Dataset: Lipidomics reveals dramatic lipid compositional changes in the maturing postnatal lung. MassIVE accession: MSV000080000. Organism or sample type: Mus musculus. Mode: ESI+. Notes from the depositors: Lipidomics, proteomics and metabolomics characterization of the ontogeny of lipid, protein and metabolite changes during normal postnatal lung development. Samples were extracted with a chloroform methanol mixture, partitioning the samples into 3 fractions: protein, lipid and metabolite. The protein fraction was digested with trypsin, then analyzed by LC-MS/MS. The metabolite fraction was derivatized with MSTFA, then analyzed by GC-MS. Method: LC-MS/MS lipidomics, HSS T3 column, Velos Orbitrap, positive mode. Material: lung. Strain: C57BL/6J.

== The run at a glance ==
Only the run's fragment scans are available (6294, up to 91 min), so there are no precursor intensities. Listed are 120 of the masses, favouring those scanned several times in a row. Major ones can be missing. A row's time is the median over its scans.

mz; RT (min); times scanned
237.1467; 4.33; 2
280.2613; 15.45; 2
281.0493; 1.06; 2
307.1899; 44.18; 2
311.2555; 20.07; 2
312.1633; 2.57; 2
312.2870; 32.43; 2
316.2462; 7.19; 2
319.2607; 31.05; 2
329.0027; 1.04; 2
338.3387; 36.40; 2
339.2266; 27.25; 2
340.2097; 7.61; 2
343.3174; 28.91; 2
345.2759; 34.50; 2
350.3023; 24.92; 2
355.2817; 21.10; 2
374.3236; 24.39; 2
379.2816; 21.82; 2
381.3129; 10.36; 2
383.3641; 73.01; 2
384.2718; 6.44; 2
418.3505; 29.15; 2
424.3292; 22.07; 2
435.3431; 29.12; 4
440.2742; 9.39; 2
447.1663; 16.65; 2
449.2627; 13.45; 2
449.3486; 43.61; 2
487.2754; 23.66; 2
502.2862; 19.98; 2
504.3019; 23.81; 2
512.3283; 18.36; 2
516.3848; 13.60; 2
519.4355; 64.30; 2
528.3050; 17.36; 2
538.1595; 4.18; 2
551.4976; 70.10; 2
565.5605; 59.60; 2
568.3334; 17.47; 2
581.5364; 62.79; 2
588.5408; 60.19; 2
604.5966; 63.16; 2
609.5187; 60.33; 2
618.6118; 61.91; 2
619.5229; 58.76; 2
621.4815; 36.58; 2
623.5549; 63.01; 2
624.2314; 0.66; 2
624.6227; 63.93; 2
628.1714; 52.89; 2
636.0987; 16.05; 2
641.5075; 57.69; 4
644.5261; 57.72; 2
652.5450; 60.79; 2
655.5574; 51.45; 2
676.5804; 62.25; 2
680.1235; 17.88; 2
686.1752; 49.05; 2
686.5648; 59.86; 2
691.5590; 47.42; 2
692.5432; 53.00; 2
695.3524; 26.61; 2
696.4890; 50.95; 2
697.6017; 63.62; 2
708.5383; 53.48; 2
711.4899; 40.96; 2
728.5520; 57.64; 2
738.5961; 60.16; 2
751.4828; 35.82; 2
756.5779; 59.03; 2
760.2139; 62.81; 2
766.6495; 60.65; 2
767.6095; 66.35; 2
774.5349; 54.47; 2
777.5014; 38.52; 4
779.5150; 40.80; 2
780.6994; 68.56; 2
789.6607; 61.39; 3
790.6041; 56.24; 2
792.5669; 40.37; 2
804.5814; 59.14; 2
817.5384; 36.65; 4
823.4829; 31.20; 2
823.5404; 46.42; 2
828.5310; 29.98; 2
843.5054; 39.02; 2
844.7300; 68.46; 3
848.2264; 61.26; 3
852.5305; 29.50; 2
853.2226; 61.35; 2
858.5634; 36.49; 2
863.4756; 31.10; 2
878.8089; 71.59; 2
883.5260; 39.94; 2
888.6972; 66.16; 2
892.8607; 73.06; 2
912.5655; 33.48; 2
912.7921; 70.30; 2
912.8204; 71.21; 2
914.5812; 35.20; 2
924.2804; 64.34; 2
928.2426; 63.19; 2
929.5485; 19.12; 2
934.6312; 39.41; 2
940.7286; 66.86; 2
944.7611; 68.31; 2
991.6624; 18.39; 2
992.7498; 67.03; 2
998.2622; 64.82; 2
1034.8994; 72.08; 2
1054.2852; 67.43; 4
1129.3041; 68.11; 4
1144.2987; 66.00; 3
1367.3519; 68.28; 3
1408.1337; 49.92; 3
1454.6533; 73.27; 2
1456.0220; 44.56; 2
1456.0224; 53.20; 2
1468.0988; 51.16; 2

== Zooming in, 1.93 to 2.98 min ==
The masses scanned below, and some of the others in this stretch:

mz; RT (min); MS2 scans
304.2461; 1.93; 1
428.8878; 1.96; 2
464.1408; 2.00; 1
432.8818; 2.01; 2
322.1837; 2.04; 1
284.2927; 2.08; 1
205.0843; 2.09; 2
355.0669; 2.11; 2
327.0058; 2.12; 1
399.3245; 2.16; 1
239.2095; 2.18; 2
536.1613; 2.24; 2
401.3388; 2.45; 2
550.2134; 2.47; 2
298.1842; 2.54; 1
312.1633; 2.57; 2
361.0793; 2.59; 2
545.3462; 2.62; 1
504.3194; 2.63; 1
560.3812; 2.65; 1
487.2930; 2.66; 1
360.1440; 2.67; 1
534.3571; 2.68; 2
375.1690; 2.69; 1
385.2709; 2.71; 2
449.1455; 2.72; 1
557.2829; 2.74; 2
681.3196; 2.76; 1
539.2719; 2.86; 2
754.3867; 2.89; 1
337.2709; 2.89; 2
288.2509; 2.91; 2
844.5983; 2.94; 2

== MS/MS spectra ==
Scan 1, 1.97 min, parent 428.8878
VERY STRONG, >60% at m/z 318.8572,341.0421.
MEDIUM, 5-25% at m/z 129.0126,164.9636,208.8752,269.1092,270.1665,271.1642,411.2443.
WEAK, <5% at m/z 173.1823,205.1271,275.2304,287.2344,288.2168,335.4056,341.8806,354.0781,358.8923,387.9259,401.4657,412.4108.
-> The ion is C9H16Cl6O4P+. This scan alone may not settle the call. Some main peaks are unassigned, so the spectrum may be mixed.

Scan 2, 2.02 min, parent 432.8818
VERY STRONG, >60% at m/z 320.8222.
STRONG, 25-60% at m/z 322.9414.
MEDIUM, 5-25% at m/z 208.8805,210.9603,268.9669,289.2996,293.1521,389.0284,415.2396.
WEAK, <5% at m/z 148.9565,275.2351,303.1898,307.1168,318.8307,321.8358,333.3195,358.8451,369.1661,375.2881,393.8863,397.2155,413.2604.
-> Likely inorganic or metal-containing ion. This scan alone may not settle the call.

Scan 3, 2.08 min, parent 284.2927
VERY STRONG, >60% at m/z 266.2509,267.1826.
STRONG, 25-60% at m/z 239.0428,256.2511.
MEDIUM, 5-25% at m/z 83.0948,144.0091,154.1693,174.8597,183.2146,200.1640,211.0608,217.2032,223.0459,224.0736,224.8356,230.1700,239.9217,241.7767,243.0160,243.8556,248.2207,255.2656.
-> Tentative composition C18H38NO+. Some main peaks are unassigned, so the spectrum may be mixed.

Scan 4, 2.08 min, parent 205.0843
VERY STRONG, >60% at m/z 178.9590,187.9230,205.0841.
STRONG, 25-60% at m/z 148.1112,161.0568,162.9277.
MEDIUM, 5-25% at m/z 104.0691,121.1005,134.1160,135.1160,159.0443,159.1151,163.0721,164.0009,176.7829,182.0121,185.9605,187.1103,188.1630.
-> Neutral losses: C2H6O to 159.0443. Low-mass fragments fit 121.1005 C9H13+.

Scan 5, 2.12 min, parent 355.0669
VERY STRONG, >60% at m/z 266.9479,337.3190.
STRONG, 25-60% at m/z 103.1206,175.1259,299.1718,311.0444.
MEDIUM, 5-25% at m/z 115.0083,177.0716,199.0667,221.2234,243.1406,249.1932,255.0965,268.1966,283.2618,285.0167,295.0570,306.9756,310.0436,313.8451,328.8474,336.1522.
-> Likely siloxane background ion. This scan alone may not settle the call.

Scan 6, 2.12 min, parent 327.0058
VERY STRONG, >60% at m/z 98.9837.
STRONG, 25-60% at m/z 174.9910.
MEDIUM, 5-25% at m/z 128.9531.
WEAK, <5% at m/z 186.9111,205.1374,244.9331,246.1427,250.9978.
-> Tentative composition C9H19Cl3O4P+.

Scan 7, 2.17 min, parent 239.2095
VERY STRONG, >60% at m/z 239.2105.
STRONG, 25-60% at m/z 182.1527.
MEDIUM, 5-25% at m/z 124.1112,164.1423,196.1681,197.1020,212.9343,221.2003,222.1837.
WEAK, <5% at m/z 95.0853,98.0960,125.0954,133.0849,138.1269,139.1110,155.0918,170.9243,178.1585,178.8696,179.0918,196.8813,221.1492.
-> Assigned product ions: 222.1837 C14H24NO+, 182.1527 C11H20NO+. The ion is C14H27N2O+.

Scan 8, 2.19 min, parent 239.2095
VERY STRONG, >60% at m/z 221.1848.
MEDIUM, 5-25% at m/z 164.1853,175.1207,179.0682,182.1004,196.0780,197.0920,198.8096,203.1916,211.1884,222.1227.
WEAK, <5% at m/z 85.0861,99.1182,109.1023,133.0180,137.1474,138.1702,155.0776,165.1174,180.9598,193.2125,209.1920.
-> The ion is C14H27N2O+. This scan alone may not settle the call. Some main peaks are unassigned, so the spectrum may be mixed.

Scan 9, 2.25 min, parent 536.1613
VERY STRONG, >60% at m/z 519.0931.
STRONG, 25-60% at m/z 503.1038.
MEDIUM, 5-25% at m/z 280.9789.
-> Likely siloxane background ion. This scan alone may not settle the call.

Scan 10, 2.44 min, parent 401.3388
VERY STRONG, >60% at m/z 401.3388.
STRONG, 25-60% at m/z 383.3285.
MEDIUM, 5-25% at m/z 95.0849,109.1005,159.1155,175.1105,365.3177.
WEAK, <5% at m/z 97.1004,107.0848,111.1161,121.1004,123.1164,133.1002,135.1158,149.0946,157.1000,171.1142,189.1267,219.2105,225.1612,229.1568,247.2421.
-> Assigned product ions: 383.3285 C27H43O+, 365.3177 C27H41+, 175.1105 C12H15O+, 95.0849 C7H11+. Ion C27H45O2+, likely [M+H]+ of C27H44O2; structure open.
Candidates for C27H44O2 [M+H]+, with the chance of each:
  0.15 CC(C)CCCC(C)C1CCC2C3CC(O)C4=CC(=O)CCC4(C)C3CCC12C
  0.08 CC(C)CCCC(C)C1CCC2C3CCC45OC4C(=O)CCC5(C)C3CCC12C
  0.07 CC(C)CCCC(C)C1CCC2C3C(O)CC4=CCC(=O)CC4(C)C3CCC12C
  0.70 something else

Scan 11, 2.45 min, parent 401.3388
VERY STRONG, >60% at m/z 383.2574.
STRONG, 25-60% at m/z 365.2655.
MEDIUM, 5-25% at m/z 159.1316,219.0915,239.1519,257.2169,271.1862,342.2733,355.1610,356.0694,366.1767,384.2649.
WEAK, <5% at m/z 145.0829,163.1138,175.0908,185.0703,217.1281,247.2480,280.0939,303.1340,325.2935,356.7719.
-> The ion is C27H45O2+. This scan alone may not settle the call. Some main peaks are unassigned, so the spectrum may be mixed.

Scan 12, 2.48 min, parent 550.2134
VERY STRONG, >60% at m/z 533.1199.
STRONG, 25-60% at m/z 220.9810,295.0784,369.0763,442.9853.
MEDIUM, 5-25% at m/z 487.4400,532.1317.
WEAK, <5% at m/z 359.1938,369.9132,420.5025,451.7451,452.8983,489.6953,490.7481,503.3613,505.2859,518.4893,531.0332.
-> Likely siloxane background ion. This scan alone may not settle the call.

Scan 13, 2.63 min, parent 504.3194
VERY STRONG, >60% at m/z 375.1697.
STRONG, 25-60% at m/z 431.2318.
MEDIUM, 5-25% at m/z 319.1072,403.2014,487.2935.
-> Neutral losses: NH3 to 487.2935. Assigned product ions: 431.2318 C25H36O4P+, 375.1697 C21H28O4P+. Tentative composition C29H47NO4P+.
Candidates for C29H43O4P [M+NH4]+, with the chance of each:
  0.29 CC(C)(C)c1cc2c(c(C(C)(C)C)c1)OP(=O)(O)Oc1c(cc(C(C)(C)C)cc1C(C)(C)C)C2
  0.71 something else

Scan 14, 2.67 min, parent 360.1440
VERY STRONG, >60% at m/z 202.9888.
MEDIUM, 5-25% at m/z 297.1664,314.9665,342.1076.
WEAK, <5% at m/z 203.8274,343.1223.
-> Ranked ion formulas (unconfirmed): C19H23ClN3O2+, score 0.17.

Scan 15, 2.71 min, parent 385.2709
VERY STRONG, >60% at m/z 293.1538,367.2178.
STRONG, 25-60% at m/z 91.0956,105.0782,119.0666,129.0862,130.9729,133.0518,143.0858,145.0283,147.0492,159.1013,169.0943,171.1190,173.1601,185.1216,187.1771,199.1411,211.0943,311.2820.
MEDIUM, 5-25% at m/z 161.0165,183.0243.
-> The ion is C25H37O3+. This scan alone may not settle the call. Some main peaks are unassigned, so the spectrum may be mixed.

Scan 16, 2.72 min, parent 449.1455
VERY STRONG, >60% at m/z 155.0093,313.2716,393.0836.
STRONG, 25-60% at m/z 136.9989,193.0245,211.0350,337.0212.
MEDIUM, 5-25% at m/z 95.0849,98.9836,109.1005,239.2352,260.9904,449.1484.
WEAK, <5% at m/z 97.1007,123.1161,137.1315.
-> Neutral losses: C4H8 to 393.0836. Tentative composition C19H31O8P2+. This scan alone may not settle the call.
Candidates for C19H30O8P2 [M+H]+, with the chance of each:
  0.32 CC(C)(C)c1ccc(OP2(=O)OCC3(COP(=O)(O)OC3)CO2)c(C(C)(C)C)c1
  0.68 something else

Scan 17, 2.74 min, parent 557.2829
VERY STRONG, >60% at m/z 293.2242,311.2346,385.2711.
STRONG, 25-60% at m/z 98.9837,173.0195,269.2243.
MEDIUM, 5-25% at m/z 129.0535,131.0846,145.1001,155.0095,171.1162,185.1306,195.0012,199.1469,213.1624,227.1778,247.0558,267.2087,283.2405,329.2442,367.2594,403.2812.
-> Fragments: 385.2711 C25H37O3+, 311.2346 C22H31O+, 293.2242 C22H29+. Likely the lipid LPG 22:6 (C28H45O9P, [M+H]+).

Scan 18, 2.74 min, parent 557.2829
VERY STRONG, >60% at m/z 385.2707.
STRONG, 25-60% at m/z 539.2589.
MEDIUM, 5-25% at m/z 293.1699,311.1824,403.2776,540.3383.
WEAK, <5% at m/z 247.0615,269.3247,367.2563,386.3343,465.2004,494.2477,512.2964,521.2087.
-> Likely the lipid LPG 22:6 (C28H45O9P, [M+H]+). This scan alone may not settle the call.

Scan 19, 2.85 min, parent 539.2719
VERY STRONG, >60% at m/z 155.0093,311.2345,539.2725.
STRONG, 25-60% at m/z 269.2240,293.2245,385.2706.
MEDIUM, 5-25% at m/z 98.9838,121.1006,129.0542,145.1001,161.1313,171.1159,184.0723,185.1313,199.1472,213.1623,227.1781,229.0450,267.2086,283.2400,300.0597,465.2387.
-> Tentative composition C28H44O8P+. This ion alone may not settle the call.

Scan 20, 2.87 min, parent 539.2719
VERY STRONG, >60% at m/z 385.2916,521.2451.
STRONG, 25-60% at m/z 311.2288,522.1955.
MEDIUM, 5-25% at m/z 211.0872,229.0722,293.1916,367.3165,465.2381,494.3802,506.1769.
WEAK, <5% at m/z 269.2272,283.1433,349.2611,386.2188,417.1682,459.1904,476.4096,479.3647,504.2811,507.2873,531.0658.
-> Tentative composition C28H44O8P+. This ion alone may not settle the call. Some main peaks are unassigned, so the spectrum may be mixed.

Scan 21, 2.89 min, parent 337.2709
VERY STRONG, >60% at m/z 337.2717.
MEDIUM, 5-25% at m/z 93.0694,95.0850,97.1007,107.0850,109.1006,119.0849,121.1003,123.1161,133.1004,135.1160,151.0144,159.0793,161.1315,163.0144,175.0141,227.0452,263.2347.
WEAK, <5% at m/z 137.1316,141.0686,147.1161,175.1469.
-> Fragments: 109.1006 C8H13+, 95.0850 C7H11+. A weak lead: MG 18:2, C21H38O4, [M+H-H2O]+.

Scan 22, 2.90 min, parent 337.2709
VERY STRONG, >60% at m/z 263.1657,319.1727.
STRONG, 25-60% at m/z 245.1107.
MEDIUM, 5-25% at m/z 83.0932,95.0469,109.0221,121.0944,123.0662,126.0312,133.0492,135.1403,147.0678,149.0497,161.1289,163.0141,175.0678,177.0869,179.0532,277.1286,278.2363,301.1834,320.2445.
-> The ion is C21H37O3+. This scan alone may not settle the call. Some main peaks are unassigned, so the spectrum may be mixed.

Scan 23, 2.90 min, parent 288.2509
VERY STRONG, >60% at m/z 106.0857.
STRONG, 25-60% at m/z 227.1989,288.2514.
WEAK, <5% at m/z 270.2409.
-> Likely Lauryl diethanolamide, CCCCCCCCCCCC(=O)N(CCO)CCO or a close isomer (C16H33NO3, [M+H]+).
Candidates for C16H33NO3 [M+H]+, with the chance of each:
  0.43 Lauryl diethanolamide, CCCCCCCCCCCC(=O)N(CCO)CCO
  0.57 something else

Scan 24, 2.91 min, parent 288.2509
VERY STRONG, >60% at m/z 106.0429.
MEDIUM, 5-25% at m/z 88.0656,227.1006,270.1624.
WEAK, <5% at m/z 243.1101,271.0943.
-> Tentative composition C16H34NO3+. Some main peaks are unassigned, so the spectrum may be mixed.

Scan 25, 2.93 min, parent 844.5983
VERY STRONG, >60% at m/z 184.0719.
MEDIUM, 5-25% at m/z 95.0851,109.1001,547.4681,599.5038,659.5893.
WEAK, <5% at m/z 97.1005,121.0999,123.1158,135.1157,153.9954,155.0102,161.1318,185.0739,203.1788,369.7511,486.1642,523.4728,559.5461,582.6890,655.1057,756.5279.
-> Assigned product ions: 547.4681 C35H63O4+, 184.0719 C5H15NO4P+, 109.1001 C8H13+, 95.0851 C7H11+. Ion C46H87NO10P+, likely [M+H]+ of C46H86NO10P; structure open.

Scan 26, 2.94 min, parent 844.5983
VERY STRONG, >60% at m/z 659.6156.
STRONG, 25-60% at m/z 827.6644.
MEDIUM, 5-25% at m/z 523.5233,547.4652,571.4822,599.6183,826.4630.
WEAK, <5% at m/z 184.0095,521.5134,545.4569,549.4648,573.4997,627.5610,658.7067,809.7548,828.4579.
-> The ion is C46H87NO10P+. This scan alone may not settle the call.

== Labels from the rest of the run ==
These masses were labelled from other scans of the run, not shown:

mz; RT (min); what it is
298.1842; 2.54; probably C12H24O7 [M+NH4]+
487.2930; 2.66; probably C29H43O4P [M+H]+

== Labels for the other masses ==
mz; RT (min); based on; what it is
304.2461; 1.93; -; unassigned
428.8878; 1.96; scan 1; probably C9H16Cl6O4P+ (the spectrum may be mixed)
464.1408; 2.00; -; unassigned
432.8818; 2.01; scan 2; probably an inorganic or metal-containing ion
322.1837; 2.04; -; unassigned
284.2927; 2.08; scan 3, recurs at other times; tentatively C18H38NO+ (the spectrum may be mixed) (perhaps background, or a peak's tail)
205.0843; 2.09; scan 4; unassigned
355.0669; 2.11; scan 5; probably a siloxane background ion
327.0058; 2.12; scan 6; tentatively C9H19Cl3O4P+
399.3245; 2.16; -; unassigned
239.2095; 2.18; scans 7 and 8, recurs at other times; C14H27N2O+ (perhaps background, or a peak's tail)
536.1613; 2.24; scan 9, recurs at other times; probably a siloxane background ion (perhaps background, or a peak's tail)
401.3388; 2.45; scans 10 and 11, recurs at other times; probably C27H44O2 [M+H]+ (perhaps background, or a peak's tail)
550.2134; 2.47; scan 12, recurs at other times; probably a siloxane background ion (perhaps background, or a peak's tail)
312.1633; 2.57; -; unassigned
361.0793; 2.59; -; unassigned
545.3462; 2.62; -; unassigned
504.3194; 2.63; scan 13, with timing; probably [M+NH4]+ of the molecule that gives 487.2930 (C29H43O4P)
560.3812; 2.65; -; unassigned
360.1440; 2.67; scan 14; unassigned
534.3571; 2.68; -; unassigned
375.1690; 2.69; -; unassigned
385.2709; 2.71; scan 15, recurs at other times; probably C25H37O3+ (the spectrum may be mixed) (perhaps background, or a peak's tail)
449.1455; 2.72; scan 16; tentatively C19H31O8P2+
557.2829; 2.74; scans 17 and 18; likely LPG 22:6, C28H45O9P [M+H]+
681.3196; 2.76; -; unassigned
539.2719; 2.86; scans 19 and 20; tentatively C28H44O8P+
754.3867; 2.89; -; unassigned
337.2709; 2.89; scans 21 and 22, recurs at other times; tentatively MG 18:2, C21H38O4 [M+H-H2O]+ (perhaps background, or a peak's tail)
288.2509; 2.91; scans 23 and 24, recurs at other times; likely Lauryl diethanolamide or an isomer, C16H33NO3 [M+H]+, usually a lab contaminant (perhaps background, or a peak's tail)
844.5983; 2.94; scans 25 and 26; probably C46H86NO10P [M+H]+

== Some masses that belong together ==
- At 2.66 min, 2 masses probably come from one molecule, C29H43O4P: 487.2930 [M+H]+ and 504.3194 [M+NH4]+.